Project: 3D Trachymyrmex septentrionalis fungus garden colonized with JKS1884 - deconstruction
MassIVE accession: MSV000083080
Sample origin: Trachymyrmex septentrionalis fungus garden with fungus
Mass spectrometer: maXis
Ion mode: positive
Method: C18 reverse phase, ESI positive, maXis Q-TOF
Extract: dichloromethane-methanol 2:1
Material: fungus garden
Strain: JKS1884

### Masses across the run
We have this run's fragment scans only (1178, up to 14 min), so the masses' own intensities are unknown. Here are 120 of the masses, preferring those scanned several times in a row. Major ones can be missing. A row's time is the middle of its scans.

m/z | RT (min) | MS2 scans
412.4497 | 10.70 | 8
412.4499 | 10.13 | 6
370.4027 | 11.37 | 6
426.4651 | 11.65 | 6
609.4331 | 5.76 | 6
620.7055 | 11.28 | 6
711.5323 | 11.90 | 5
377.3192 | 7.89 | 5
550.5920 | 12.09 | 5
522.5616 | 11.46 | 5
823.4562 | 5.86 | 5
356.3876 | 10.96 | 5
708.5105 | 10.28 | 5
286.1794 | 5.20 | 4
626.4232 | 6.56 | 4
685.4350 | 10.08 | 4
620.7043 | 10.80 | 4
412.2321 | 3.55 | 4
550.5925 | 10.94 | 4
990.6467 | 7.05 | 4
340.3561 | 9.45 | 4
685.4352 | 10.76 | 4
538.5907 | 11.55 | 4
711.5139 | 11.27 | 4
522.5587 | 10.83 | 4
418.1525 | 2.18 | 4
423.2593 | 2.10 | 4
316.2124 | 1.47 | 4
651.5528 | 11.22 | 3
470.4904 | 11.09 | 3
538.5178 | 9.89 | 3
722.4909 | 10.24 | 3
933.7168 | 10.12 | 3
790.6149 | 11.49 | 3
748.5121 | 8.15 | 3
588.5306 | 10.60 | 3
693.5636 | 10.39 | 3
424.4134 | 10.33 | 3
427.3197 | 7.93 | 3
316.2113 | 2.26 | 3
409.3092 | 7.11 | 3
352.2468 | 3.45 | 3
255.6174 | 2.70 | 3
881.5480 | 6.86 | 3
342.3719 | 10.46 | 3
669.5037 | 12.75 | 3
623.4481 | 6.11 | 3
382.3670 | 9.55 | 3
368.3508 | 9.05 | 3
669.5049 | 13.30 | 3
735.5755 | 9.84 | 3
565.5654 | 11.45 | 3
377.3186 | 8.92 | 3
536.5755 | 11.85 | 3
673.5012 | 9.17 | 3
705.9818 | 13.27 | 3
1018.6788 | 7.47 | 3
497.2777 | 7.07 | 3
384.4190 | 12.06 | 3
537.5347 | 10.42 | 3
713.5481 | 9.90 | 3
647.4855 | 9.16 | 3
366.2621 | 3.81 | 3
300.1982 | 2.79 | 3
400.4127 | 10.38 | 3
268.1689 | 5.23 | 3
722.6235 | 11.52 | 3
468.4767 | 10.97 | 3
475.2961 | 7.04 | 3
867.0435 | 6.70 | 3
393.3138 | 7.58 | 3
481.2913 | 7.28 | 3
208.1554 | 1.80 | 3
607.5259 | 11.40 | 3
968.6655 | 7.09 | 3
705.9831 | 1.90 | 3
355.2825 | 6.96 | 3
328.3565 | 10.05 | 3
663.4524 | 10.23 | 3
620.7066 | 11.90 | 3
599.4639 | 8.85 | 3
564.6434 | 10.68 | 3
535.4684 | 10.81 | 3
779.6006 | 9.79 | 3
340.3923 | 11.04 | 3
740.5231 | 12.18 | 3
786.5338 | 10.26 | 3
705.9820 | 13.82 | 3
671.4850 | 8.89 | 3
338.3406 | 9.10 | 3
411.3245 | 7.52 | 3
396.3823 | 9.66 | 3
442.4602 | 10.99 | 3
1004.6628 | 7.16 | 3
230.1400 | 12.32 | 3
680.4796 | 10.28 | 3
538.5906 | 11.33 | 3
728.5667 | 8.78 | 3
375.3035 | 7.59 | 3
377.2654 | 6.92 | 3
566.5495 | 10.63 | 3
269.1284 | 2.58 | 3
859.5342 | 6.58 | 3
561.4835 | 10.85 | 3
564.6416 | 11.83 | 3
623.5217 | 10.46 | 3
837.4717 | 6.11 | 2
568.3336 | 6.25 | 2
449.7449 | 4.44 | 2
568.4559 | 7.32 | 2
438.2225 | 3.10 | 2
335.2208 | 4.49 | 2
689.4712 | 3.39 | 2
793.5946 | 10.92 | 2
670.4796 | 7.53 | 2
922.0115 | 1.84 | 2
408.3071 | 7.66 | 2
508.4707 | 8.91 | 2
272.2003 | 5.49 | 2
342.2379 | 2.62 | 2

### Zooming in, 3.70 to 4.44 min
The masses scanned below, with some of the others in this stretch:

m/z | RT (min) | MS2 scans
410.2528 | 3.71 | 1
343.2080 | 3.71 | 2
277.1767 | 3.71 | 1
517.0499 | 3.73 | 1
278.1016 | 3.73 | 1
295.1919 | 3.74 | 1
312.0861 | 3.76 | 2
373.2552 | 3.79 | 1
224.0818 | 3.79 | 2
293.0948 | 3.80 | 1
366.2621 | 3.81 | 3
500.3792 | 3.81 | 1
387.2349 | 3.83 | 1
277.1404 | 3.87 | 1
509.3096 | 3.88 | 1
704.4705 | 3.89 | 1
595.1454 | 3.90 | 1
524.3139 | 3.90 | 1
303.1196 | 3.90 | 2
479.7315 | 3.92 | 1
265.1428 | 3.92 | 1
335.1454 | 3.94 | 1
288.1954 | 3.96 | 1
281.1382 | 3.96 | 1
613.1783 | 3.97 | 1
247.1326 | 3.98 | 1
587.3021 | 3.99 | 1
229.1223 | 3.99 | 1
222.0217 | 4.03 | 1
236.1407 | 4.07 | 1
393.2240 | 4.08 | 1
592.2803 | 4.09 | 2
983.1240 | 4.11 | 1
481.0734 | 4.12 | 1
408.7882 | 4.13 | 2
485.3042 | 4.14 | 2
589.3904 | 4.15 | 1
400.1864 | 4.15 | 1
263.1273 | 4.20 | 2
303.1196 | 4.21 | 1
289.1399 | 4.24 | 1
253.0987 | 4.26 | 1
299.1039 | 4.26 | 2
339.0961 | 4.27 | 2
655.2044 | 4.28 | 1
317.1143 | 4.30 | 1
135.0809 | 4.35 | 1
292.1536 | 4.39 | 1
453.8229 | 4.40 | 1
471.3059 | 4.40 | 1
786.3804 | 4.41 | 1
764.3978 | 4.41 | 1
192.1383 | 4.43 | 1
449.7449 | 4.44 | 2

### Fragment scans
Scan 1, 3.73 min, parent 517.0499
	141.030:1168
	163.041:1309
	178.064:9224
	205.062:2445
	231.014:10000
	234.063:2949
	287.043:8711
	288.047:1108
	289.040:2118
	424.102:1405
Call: C20H22ClN2O8S2+; most likely C20H21ClN2O8S2 as [M+H]+. No structure assigned. (p = 0.82). Likely class: Phenols.
Assigned peaks:
- 141.030 = C5H5N2O3+
- 178.064 = C7H13ClNO2+
- 205.062 = C9H14ClO3+
- 234.063 = C11H10N2O4+•
- 424.102 = C19H21ClN2O7+•
Chance of each structure for C20H21ClN2O8S2 [M+H]+:
- COc1ccc(C2SSC34CC5(O)C(Cl)C=CC(O)C5ON3C(=O)C2NC4=O)c(O)c1OC (0.41)
- COc1cc(C2SSC34CC5(O)C(Cl)C=CC(O)C5ON3C(=O)C2NC4=O)cc(O)c1OC (0.07)
- COc1cc(OC)c(O)c(C2SSC34CC5(O)C(Cl)C=CC(O)C5ON3C(=O)C2NC4=O)c1 (0.06)
- not listed (0.46)

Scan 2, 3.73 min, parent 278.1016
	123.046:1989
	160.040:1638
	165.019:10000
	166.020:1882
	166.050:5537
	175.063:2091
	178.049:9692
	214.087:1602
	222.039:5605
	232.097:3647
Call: Composition C14H16NO5+; not identified further. (p = 0.99).
Assigned peaks:
- 160.040 = C9H6NO2+
- 165.019 = C8H5O4+
- 166.050 = C8H8NO3+
- 175.063 = C10H9NO2+•
- 178.049 = C9H8NO3+
- 214.087 = C13H12NO2+
- 222.039 = C10H8NO5+
- 232.097 = C13H14NO3+

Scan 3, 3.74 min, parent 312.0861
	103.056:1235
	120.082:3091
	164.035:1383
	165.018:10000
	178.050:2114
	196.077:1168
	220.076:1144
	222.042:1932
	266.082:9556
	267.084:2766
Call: C17H14NO5+; most likely C17H13NO5 as [M+H]+. No structure assigned. (p = 0.93).
Assigned peaks:
- 164.035 = C8H6NO3+
- 165.018 = C8H5O4+
- 178.050 = C9H8NO3+
- 196.077 = C13H10NO+
- 220.076 = C15H10NO+
- 266.082 = C16H12NO3+

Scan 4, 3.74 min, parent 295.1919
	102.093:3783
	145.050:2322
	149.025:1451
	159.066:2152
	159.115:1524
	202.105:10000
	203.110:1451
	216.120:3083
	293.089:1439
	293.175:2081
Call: Unknown.

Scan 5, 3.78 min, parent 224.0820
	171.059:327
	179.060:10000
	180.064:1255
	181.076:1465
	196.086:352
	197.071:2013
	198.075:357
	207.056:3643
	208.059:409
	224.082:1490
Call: Neutral formula C13H9N3O ([M+H]+); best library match phenazine-1-carboxamide, SMILES c1ccc2nc3c(C(N)=O)cccc3nc2c1. Class: Organoheterocyclic compounds / Diazanaphthalenes.
Assigned peaks:
- 179.060 = C12H7N2+
- 197.071 = C12H9N2O+
- 207.056 = C13H7N2O+
- 224.082 = precursor

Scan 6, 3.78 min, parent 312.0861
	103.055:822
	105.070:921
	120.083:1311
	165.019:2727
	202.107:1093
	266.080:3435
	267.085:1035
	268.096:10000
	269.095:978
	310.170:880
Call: C17H14NO5+; most likely C17H13NO5 as [M+H]+. No structure assigned. (p = 0.80).
Assigned peaks:
- 105.070 = C8H9+
- 165.019 = C8H5O4+
- 266.080 = C16H12NO3+
- 268.096 = C16H14NO3+

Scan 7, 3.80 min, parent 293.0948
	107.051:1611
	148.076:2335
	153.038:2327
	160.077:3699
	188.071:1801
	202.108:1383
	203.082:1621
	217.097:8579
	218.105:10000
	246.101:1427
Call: C14H17N2O3S+; most likely C14H16N2O3S as [M+H]+. No structure assigned. (p = 0.98). Likely class: Carboxylic acids and derivatives.
Assigned peaks:
- 148.076 = C9H10NO+
- 153.038 = C8H9OS+
- 160.077 = C10H10NO+
- 188.071 = C11H10NO2+
- 203.082 = C11H11N2O2+
- 217.097 = C12H13N2O2+
- 218.105 = C12H14N2O2+•
- 246.101 = C13H14N2O3+•
Chance of each structure for C14H16N2O3S [M+H]+:
- CSC1C(=O)N(C)C(=Cc2ccc(O)cc2)C(=O)N1C (in silico) (0.19)
- not listed (0.81)

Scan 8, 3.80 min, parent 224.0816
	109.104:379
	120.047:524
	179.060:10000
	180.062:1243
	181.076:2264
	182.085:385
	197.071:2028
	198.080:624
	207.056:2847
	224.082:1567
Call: [M+H]+ of C13H9N3O: phenazine-1-carboxamide, NC(=O)c1cccc2nc3ccccc3nc12. (p = 0.91). Likely class: Diazanaphthalenes.
Assigned peaks:
- 179.060 = C12H7N2+
- 181.076 = C12H9N2+
- 197.071 = C12H9N2O+
- 207.056 = C13H7N2O+
- 224.082 = precursor
Chance of each structure for C13H9N3O [M+H]+:
- phenazine-1-carboxamide, NC(=O)c1cccc2nc3ccccc3nc12 (0.91)
- not listed (0.09)

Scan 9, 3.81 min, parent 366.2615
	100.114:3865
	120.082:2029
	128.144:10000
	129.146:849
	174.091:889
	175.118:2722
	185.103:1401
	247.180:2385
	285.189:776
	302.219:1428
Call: Ion formula probably C21H36NO4+. This scan alone may not settle the call. (p = 0.68).
Assigned peaks:
- 120.082 = C8H10N+
- 128.144 = C8H18N+
- 174.091 = C11H12NO+

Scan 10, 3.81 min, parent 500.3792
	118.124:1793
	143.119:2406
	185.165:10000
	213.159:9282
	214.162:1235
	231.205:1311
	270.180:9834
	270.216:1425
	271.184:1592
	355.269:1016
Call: Unknown.

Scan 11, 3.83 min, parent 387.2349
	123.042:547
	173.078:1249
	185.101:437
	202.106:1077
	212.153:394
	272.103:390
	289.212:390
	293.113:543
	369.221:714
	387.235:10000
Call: Composition C18H36NaO7+; not identified further. This scan alone may not settle the call.

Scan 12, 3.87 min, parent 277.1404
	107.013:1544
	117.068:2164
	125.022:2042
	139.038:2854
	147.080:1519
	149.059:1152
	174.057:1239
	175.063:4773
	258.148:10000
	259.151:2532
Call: Ion formula probably C14H22NaO4+. Possibly formed in the source.

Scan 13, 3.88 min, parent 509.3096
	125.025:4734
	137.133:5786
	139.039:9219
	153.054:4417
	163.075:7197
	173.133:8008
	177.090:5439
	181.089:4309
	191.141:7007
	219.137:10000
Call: Composition C28H45O8+; not identified further. (p = 0.99).
Assigned peaks:
- 137.133 = C10H17+
- 139.039 = C7H7O3+
- 153.054 = C8H9O3+
- 163.075 = C10H11O2+
- 173.133 = C13H17+
- 219.137 = C14H19O2+

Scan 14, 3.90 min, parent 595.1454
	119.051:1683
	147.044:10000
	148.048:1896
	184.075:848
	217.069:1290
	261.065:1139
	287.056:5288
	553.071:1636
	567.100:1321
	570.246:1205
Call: [M+H]+ of C30H26O13; a weak lead is Tiliroside, O=C(C=Cc1ccc(O)cc1)OCC1OC(Oc2c(-c3ccc(O)cc3)oc3cc(O)cc(O)c3c2=O)C(O)C(O)C1O or something close to it. (p = 0.68).
Assigned peaks:
- 147.044 = C9H7O2+
- 287.056 = C15H11O6+

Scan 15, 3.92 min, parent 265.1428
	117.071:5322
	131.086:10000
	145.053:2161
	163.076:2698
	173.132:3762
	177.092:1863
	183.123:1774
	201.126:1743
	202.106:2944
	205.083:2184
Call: C15H21O4+; most likely C15H20O4 as [M+H]+. No structure assigned.

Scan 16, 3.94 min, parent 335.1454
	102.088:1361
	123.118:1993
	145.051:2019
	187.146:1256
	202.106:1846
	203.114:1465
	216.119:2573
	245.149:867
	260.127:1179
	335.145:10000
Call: Composition C16H24NaO6+; not identified further. This ion alone may not settle the call.

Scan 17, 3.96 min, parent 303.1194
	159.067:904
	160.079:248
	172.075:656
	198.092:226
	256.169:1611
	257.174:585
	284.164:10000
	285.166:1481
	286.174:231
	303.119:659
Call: Ion formula probably C15H20NaO5+. This scan alone may not settle the call. Much of the strong signal is not assigned to this ion.

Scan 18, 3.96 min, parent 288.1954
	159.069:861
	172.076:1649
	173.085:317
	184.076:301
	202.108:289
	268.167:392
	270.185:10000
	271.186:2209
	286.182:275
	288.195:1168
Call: Tentative formulas, best first: C18H26NO2+ 0.91. The first would be C18H25NO2 as [M+H]+. If C18H26NO2+: fragments: 270.185 C18H24NO+, 172.076 C11H10NO+. Precursor loses H2O to 270.185.

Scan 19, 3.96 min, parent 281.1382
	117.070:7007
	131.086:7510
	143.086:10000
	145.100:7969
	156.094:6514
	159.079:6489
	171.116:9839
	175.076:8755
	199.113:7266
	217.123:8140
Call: C15H21O5+; most likely C15H20O5 as [M+H]+. No structure assigned. (p = 0.92). Likely class: Prenol lipids.
Assigned peaks:
- 117.070 = C9H9+
- 131.086 = C10H11+
- 143.086 = C11H11+
- 145.100 = C11H13+
- 156.094 = C12H12+•
- 171.116 = C13H15+
- 175.076 = C11H11O2+
- 217.123 = C14H17O2+
Chance of each structure for C15H20O5 [M+H]+:
- Koningic acid, CC(C)C1CCC2(CO2)C2C(=O)OCC(C(=O)O)=CC12 (0.25)
- CC(C)C1CCC2=C(C(=O)OC2)C1C=C(CO)C(=O)O (0.15)
- aspergilloid C, CC(C)C1CCC(C(=O)O)C2C(=O)CC(C(=O)O)=CC12 (0.05)
- not listed (0.55)

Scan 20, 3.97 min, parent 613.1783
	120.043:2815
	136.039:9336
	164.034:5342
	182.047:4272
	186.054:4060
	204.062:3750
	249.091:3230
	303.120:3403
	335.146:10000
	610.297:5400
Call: Not annotated.

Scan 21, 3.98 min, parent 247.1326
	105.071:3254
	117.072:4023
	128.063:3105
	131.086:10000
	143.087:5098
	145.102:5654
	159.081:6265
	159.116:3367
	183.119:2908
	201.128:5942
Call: Appears at about the same time as scan 15, and together they fit one molecule, C15H20O4, as [M+H]+ there and [M+H-H2O]+ here. That would make the ion C15H19O3+.
Assigned peaks:
- 105.071 = C8H9+
- 131.086 = C10H11+
- 143.087 = C11H11+
- 159.081 = C11H11O+
- 159.116 = C12H15+
- 201.128 = C14H17O+

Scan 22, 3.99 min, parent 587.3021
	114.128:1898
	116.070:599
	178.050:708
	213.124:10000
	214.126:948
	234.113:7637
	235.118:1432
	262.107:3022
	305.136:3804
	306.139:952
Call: Low-mass fragments fit 116.070 C5H10NO2+, 114.128 C7H16N+.

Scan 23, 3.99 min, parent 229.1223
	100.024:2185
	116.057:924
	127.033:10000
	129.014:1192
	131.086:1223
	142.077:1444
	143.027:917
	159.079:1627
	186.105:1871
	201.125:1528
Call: Elutes with scan 15, and the two masses fit one molecule, C15H20O4, as [M+H]+ there and [M+H-2H2O]+ here. The ion is then C15H17O2+.

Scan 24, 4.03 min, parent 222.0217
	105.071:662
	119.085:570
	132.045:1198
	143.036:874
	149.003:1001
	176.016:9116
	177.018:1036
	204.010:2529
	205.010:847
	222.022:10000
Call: C10H8NO3S+; most likely C10H7NO3S as [M+H]+. No structure assigned. (p = 0.98).
Assigned peaks:
- 132.045 = C8H6NO+
- 176.016 = C9H6NOS+
- 204.010 = C10H6NO2S+
- 222.022 = precursor
Chance of each structure for C10H7NO3S [M+H]+:
- Aeruginoic acid, O=C(O)c1csc(-c2ccccc2O)n1 (0.27)
- 2-(3-hydroxyphenyl)-1,3-thiazole-4-carboxylic acid, O=C(O)c1csc(-c2cccc(O)c2)n1 (0.04)
- not listed (0.69)

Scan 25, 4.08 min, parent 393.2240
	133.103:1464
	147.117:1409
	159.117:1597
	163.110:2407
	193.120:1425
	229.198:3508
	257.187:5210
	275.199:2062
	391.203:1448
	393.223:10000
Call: Ion formula probably C20H34NaO6+.

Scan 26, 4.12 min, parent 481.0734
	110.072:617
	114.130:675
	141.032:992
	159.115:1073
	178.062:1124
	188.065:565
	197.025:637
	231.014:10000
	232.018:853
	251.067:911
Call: C20H21N2O8S2+; most likely C20H20N2O8S2 as [M+H]+. No structure assigned. This scan alone may not settle the call. (p = 0.74).
Assigned peaks:
- 178.062 = C10H10O3+•
Chance of each structure for C20H20N2O8S2 [M+H]+:
- Gliovirin, COc1ccc(C2SSC34CC56OC5C=CC(O)C6ON3C(=O)C2NC4=O)c(O)c1OC (0.13)
- COc1ccc(C2SC3NC(=O)C4(CC56OC5C=CC(O)C6ON4C3=O)S2)c(O)c1OC (0.04)
- not listed (0.83)

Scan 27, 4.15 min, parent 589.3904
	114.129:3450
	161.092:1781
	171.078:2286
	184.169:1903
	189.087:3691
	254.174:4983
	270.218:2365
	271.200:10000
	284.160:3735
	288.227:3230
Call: C27H53N6O8+; most likely C27H52N6O8 as [M+H]+. No structure assigned. (p = 0.91). Likely class: Carboxylic acids and derivatives.
Assigned peaks:
- 161.092 = C6H13N2O3+
- 171.078 = C10H9N3+•
- 184.169 = C11H22NO+
- 254.174 = C14H24NO3+
- 270.218 = C14H28N3O2+
- 284.160 = C13H22N3O4+

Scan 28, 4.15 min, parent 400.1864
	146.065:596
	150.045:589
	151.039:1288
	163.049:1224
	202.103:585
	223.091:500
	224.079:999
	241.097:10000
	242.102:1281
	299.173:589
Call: C21H26N3O5+; most likely C21H25N3O5 as [M+H]+. No structure assigned. (p = 0.80).
Assigned peaks:
- 151.039 = C8H7O3+
- 241.097 = C14H13N2O2+

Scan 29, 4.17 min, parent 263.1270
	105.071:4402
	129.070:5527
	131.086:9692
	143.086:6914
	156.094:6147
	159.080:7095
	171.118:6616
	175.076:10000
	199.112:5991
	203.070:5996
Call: C15H19O4+; most likely C15H18O4 as [M+H]+. No structure assigned. (p = 0.74).
Assigned peaks:
- 129.070 = C10H9+
- 131.086 = C10H11+
- 143.086 = C11H11+
- 156.094 = C12H12+•
- 159.080 = C11H11O+
- 171.118 = C13H15+
- 175.076 = C11H11O2+
- 199.112 = C14H15O+
- 203.070 = C12H11O3+

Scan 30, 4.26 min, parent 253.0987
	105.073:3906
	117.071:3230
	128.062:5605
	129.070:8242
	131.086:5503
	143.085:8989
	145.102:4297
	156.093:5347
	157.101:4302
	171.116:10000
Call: Low-mass fragments fit 157.101 C12H13+, 143.085 C11H11+, 131.086 C10H11+, 129.070 C10H9+.

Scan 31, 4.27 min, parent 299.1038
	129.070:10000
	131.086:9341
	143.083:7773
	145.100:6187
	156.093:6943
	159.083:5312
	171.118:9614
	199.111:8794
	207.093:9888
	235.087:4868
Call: Ion formula probably C15H20ClO4+. (p = 0.82).
Assigned peaks:
- 129.070 = C10H9+
- 131.086 = C10H11+
- 156.093 = C12H12+•
- 171.118 = C13H15+
- 199.111 = C14H15O+
- 207.093 = C13H16Cl+
- 235.087 = C14H16ClO+
Chance of each structure:
- Heptelidic acid chlorohydrin, CC(C)C1CCC(O)(CCl)C2C(=O)OCC(C(=O)O)=CC12 as [M+H-H2O]+ (0.29)
- CC(C)C1CC=C(CCl)C2C(=O)OCC(C(=O)O)=CC21 as [M+H]+ (in silico) (0.03)
- not listed (0.68)

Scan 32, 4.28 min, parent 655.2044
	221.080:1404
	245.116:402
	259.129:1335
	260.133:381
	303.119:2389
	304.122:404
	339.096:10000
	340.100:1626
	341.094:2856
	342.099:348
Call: Composition C30H42Cl2NaO10+; not identified further. (p = 0.90).
Assigned peaks:
- 221.080 = C12H13O4+
- 259.129 = C14H20NaO3+
- 303.119 = C15H20NaO5+
- 339.096 = C15H21ClNaO5+

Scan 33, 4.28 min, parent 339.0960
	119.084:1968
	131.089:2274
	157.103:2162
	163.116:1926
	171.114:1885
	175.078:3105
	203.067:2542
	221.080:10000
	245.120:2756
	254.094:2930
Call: Composition C15H21ClNaO5+; not identified further. This scan alone may not settle the call.

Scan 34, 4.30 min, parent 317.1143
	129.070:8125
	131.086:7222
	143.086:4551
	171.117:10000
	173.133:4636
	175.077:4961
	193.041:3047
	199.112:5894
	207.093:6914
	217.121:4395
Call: Tentatively Heptelidic acid chlorohydrin, CC(C)C1CCC(O)(CCl)C2C(=O)OCC(C(=O)O)=CC12 (C15H21ClO5, [M+H]+). (p = 0.59). Likely class: Prenol lipids.
Assigned peaks:
- 129.070 = C10H9+
- 131.086 = C10H11+
- 143.086 = C11H11+
- 171.117 = C13H15+
- 173.133 = C13H17+
- 199.112 = C14H15O+
- 207.093 = C13H16Cl+
- 217.121 = C14H17O2+
Chance of each structure for C15H21ClO5 [M+H]+:
- Heptelidic acid chlorohydrin, CC(C)C1CCC(O)(CCl)C2C(=O)OCC(C(=O)O)=CC12 (0.59)
- Rhinomilisin I, CC(C(=O)O)C1CCC(O)(CCl)C2CCC(C(=O)O)=CC12 (0.06)
- not listed (0.35)

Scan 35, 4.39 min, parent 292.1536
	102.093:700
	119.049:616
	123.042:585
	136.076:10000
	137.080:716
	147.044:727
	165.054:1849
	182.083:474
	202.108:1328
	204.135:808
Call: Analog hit: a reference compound | CCCCCC(=O)NC(Cc1ccc(O)cc1)C(=O)O | [M+H]+ | delta +12.0000 | +C. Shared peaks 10, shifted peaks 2. Formula C16H21NO4, [M+H]+. The formula is firmer than the structure.
Assigned peaks:
- 119.049 = C8H7O+
- 136.076 = C8H10NO+
- 147.044 = C9H7O2+
- 165.054 = C9H9O3+

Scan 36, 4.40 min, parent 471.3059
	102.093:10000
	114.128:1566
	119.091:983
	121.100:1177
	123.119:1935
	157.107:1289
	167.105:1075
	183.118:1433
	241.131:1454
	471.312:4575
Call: Ion formula probably C24H43N2O7+. This scan alone may not settle the call.

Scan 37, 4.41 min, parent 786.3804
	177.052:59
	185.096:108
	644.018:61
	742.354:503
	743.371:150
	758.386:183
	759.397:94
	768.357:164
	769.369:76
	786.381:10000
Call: Ion formula probably C39H53N7NaO9+. This scan alone may not settle the call. (p = 0.81).
Assigned peaks:
- 185.096 = C13H13O+
- 743.371 = C38H52N6NaO8+
- 758.386 = C38H53N7NaO8+
- 786.381 = precursor
Chance of each structure for C39H53N7O9 [M+Na]+:
- Talaromin A, CCC(C)C1NC(=O)C(C)NC(=O)C(C(C)O)NC(=O)C(Cc2ccc(O)cc2)NC(=O)C(C(C)C)NC(=O)c2ccccc2NC(=O)C2CCCN2C1=O (0.10)
- not listed (0.90)

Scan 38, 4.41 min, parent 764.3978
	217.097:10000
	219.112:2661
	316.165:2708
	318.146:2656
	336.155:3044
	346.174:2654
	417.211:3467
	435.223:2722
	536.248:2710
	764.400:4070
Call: C39H54N7O9+; most likely C39H53N7O9 as [M+H]+. No structure assigned. (p = 0.89). Likely class: Carboxylic acids and derivatives. This scan alone may not settle the call.
Assigned peaks:
- 217.097 = C12H13N2O2+
- 219.112 = C12H15N2O2+
- 316.165 = C17H22N3O3+
- 336.155 = C16H22N3O5+
- 435.223 = C21H31N4O6+
- 764.400 = precursor
Chance of each structure for C39H53N7O9 [M+H]+:
- Talaromin A, CCC(C)C1NC(=O)C(C)NC(=O)C(C(C)O)NC(=O)C(Cc2ccc(O)cc2)NC(=O)C(C(C)C)NC(=O)c2ccccc2NC(=O)C2CCCN2C1=O (0.16)
- not listed (0.84)

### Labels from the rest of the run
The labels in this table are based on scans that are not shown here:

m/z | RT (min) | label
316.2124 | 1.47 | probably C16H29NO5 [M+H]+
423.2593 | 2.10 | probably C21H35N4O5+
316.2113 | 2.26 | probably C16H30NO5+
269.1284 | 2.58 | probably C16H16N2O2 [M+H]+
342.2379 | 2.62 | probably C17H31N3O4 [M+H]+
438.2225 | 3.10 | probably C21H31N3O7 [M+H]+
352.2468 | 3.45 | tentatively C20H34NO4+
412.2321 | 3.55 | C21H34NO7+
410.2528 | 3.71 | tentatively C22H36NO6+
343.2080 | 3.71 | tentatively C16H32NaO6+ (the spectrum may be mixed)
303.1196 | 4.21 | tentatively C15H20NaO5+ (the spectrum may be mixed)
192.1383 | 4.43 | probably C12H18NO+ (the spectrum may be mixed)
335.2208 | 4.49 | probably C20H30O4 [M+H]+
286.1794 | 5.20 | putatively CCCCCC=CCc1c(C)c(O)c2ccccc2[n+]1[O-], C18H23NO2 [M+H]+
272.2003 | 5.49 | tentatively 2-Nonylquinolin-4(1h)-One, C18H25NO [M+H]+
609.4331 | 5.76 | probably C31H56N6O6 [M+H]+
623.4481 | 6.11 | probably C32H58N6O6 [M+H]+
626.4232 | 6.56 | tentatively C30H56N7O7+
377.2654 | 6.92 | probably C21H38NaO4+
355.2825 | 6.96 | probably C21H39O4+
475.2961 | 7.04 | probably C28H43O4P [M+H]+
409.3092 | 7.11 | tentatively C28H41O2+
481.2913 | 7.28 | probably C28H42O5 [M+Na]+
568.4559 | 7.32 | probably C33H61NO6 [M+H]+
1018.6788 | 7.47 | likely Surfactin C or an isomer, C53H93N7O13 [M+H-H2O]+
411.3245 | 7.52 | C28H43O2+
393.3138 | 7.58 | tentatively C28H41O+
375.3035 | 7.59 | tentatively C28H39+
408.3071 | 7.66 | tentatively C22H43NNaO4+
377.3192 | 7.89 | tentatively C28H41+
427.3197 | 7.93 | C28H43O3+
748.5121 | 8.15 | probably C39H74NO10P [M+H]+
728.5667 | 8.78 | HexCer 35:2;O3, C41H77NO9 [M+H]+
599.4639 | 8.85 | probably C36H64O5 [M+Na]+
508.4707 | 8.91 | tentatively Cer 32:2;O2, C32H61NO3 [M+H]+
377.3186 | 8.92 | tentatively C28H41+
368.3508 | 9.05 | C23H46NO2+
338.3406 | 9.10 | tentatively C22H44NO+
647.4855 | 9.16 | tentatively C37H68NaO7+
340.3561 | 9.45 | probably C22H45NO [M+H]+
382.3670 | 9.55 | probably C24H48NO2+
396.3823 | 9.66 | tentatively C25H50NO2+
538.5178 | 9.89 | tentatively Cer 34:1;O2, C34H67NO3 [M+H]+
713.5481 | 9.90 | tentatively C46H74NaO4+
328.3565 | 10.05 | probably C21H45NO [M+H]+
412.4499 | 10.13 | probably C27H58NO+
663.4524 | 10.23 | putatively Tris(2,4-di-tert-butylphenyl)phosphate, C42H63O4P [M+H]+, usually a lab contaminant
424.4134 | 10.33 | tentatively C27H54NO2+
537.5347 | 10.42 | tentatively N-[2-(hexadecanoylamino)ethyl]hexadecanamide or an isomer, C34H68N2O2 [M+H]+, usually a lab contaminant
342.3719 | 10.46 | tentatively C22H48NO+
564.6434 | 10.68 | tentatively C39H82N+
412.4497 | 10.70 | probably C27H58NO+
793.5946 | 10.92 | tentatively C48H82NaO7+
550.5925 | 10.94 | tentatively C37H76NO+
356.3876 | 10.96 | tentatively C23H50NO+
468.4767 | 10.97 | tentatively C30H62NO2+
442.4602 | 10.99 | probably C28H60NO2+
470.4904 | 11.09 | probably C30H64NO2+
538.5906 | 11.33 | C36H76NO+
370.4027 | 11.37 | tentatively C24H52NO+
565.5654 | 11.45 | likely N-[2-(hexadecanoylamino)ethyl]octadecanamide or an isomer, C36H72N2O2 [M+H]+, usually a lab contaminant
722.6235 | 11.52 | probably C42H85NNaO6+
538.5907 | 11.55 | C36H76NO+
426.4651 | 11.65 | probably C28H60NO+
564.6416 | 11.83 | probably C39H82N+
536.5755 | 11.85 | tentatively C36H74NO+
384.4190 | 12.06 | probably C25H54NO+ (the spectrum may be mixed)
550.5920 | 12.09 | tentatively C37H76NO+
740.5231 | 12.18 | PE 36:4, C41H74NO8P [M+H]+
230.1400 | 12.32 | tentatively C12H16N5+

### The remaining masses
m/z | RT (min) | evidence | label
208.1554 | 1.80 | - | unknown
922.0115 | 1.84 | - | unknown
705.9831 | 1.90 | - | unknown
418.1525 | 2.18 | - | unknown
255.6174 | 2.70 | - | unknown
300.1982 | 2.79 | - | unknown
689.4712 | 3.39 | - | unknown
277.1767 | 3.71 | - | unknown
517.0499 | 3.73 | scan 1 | probably C20H21ClN2O8S2 [M+H]+
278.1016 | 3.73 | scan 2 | C14H16NO5+
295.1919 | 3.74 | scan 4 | unknown
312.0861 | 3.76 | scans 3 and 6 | probably C17H13NO5 [M+H]+
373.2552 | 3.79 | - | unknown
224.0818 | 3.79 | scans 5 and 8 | putatively phenazine-1-carboxamide, C13H9N3O [M+H]+
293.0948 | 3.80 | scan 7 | probably C14H16N2O3S [M+H]+
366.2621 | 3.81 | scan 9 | tentatively C21H36NO4+
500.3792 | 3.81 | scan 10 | unknown
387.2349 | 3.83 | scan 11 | probably C18H36NaO7+
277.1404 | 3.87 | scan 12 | tentatively C14H22NaO4+
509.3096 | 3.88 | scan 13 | C28H45O8+
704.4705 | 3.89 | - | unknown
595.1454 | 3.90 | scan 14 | tentatively Tiliroside or an isomer, C30H26O13 [M+H]+
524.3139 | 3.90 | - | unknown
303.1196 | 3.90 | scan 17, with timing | probably [M+Na]+ of the molecule that gives 281.1382 (C15H20O5)
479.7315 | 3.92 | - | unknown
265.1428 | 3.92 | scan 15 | probably C15H20O4 [M+H]+
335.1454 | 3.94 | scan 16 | probably C16H24NaO6+
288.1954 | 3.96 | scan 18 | unknown
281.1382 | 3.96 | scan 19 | probably C15H20O5 [M+H]+
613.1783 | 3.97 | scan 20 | unknown
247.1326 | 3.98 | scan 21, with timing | probably [M+H-H2O]+ of the molecule that gives 265.1428 (C15H20O4)
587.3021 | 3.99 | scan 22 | unknown
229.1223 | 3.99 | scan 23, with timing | probably [M+H-2H2O]+ of the molecule that gives 265.1428 (C15H20O4)
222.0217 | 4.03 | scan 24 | probably C10H7NO3S [M+H]+
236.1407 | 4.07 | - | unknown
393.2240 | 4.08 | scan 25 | tentatively C20H34NaO6+
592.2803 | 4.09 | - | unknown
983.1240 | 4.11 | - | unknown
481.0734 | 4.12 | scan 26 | probably C20H20N2O8S2 [M+H]+
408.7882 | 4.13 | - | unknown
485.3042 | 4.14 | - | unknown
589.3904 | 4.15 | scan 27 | probably C27H52N6O8 [M+H]+
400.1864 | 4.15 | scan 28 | probably C21H25N3O5 [M+H]+
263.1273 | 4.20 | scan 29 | probably C15H18O4 [M+H]+
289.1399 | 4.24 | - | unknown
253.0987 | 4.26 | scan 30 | unknown
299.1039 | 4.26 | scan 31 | tentatively C15H20ClO4+
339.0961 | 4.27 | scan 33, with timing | probably [M+Na]+ of the molecule that gives 317.1143 (tentatively Heptelidic acid chlorohydrin)
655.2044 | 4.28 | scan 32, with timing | probably [2M+Na]+ of the molecule that gives 317.1143 (tentatively Heptelidic acid chlorohydrin)
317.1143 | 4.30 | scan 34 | tentatively Heptelidic acid chlorohydrin, C15H21ClO5 [M+H]+
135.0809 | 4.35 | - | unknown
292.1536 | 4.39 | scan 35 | probably C16H21NO4 [M+H]+
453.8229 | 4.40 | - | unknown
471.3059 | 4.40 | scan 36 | tentatively C24H43N2O7+
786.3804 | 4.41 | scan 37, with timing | probably [M+Na]+ of the molecule that gives 764.3978 (C39H53N7O9)
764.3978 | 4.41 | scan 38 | probably C39H53N7O9 [M+H]+
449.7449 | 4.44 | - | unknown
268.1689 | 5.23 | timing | probably [M+H-H2O]+ of the molecule that gives 286.1794 (putatively CCCCCC=CCc1c(C)c(O)c2ccccc2[n+]1[O-])
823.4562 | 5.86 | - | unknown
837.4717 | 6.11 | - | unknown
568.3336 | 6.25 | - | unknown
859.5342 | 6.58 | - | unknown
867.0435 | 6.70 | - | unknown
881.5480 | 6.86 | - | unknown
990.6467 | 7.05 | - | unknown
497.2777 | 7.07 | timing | probably [M+Na]+ of the molecule that gives 475.2961 (C28H43O4P)
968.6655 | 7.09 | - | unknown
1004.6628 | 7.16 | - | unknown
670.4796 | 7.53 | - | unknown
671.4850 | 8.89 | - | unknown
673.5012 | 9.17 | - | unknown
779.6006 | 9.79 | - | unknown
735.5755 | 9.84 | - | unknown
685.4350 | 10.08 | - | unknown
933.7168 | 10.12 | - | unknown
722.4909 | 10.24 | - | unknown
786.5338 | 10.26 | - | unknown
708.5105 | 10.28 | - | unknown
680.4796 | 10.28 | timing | probably [M+NH4]+ of the molecule that gives 663.4524 (putatively Tris(2,4-di-tert-butylphenyl)phosphate), usually a lab contaminant
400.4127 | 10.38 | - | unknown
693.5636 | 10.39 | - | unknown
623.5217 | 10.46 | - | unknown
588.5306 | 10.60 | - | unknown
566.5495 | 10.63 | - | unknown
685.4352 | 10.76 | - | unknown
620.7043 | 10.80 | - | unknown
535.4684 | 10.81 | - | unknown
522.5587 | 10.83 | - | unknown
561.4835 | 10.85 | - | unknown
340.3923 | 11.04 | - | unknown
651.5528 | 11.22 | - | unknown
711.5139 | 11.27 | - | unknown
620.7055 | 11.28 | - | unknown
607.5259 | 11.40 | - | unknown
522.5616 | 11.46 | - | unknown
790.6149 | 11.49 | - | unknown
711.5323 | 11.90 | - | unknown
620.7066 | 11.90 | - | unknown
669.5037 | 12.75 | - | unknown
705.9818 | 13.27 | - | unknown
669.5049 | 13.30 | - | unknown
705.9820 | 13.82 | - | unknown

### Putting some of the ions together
- At 3.92 min, 3 masses probably come from one molecule, C15H20O4: 265.1428 [M+H]+, 247.1326 [M+H-H2O]+ and 229.1223 [M+H-2H2O]+.
- At 3.96 min, 2 masses probably come from one molecule, C15H20O5: 281.1382 [M+H]+ and 303.1196 [M+Na]+.
- At 4.30 min, 3 masses probably come from one molecule, tentatively Heptelidic acid chlorohydrin (C15H21ClO5): 317.1143 [M+H]+, 339.0961 [M+Na]+ and 655.2044 [2M+Na]+.
- At 4.41 min, 2 masses probably come from one molecule, C39H53N7O9: 764.3978 [M+H]+ and 786.3804 [M+Na]+.
- At 5.20 min, 2 masses probably come from one molecule, putatively CCCCCC=CCc1c(C)c(O)c2ccccc2[n+]1[O-] (C18H23NO2): 286.1794 [M+H]+ and 268.1689 [M+H-H2O]+.
- At 7.04 min, 2 masses probably come from one molecule, C28H43O4P: 475.2961 [M+H]+ and 497.2777 [M+Na]+.
- At 10.23 min, 2 masses probably come from one molecule, putatively Tris(2,4-di-tert-butylphenyl)phosphate (C42H63O4P), usually a lab contaminant: 663.4524 [M+H]+ and 680.4796 [M+NH4]+.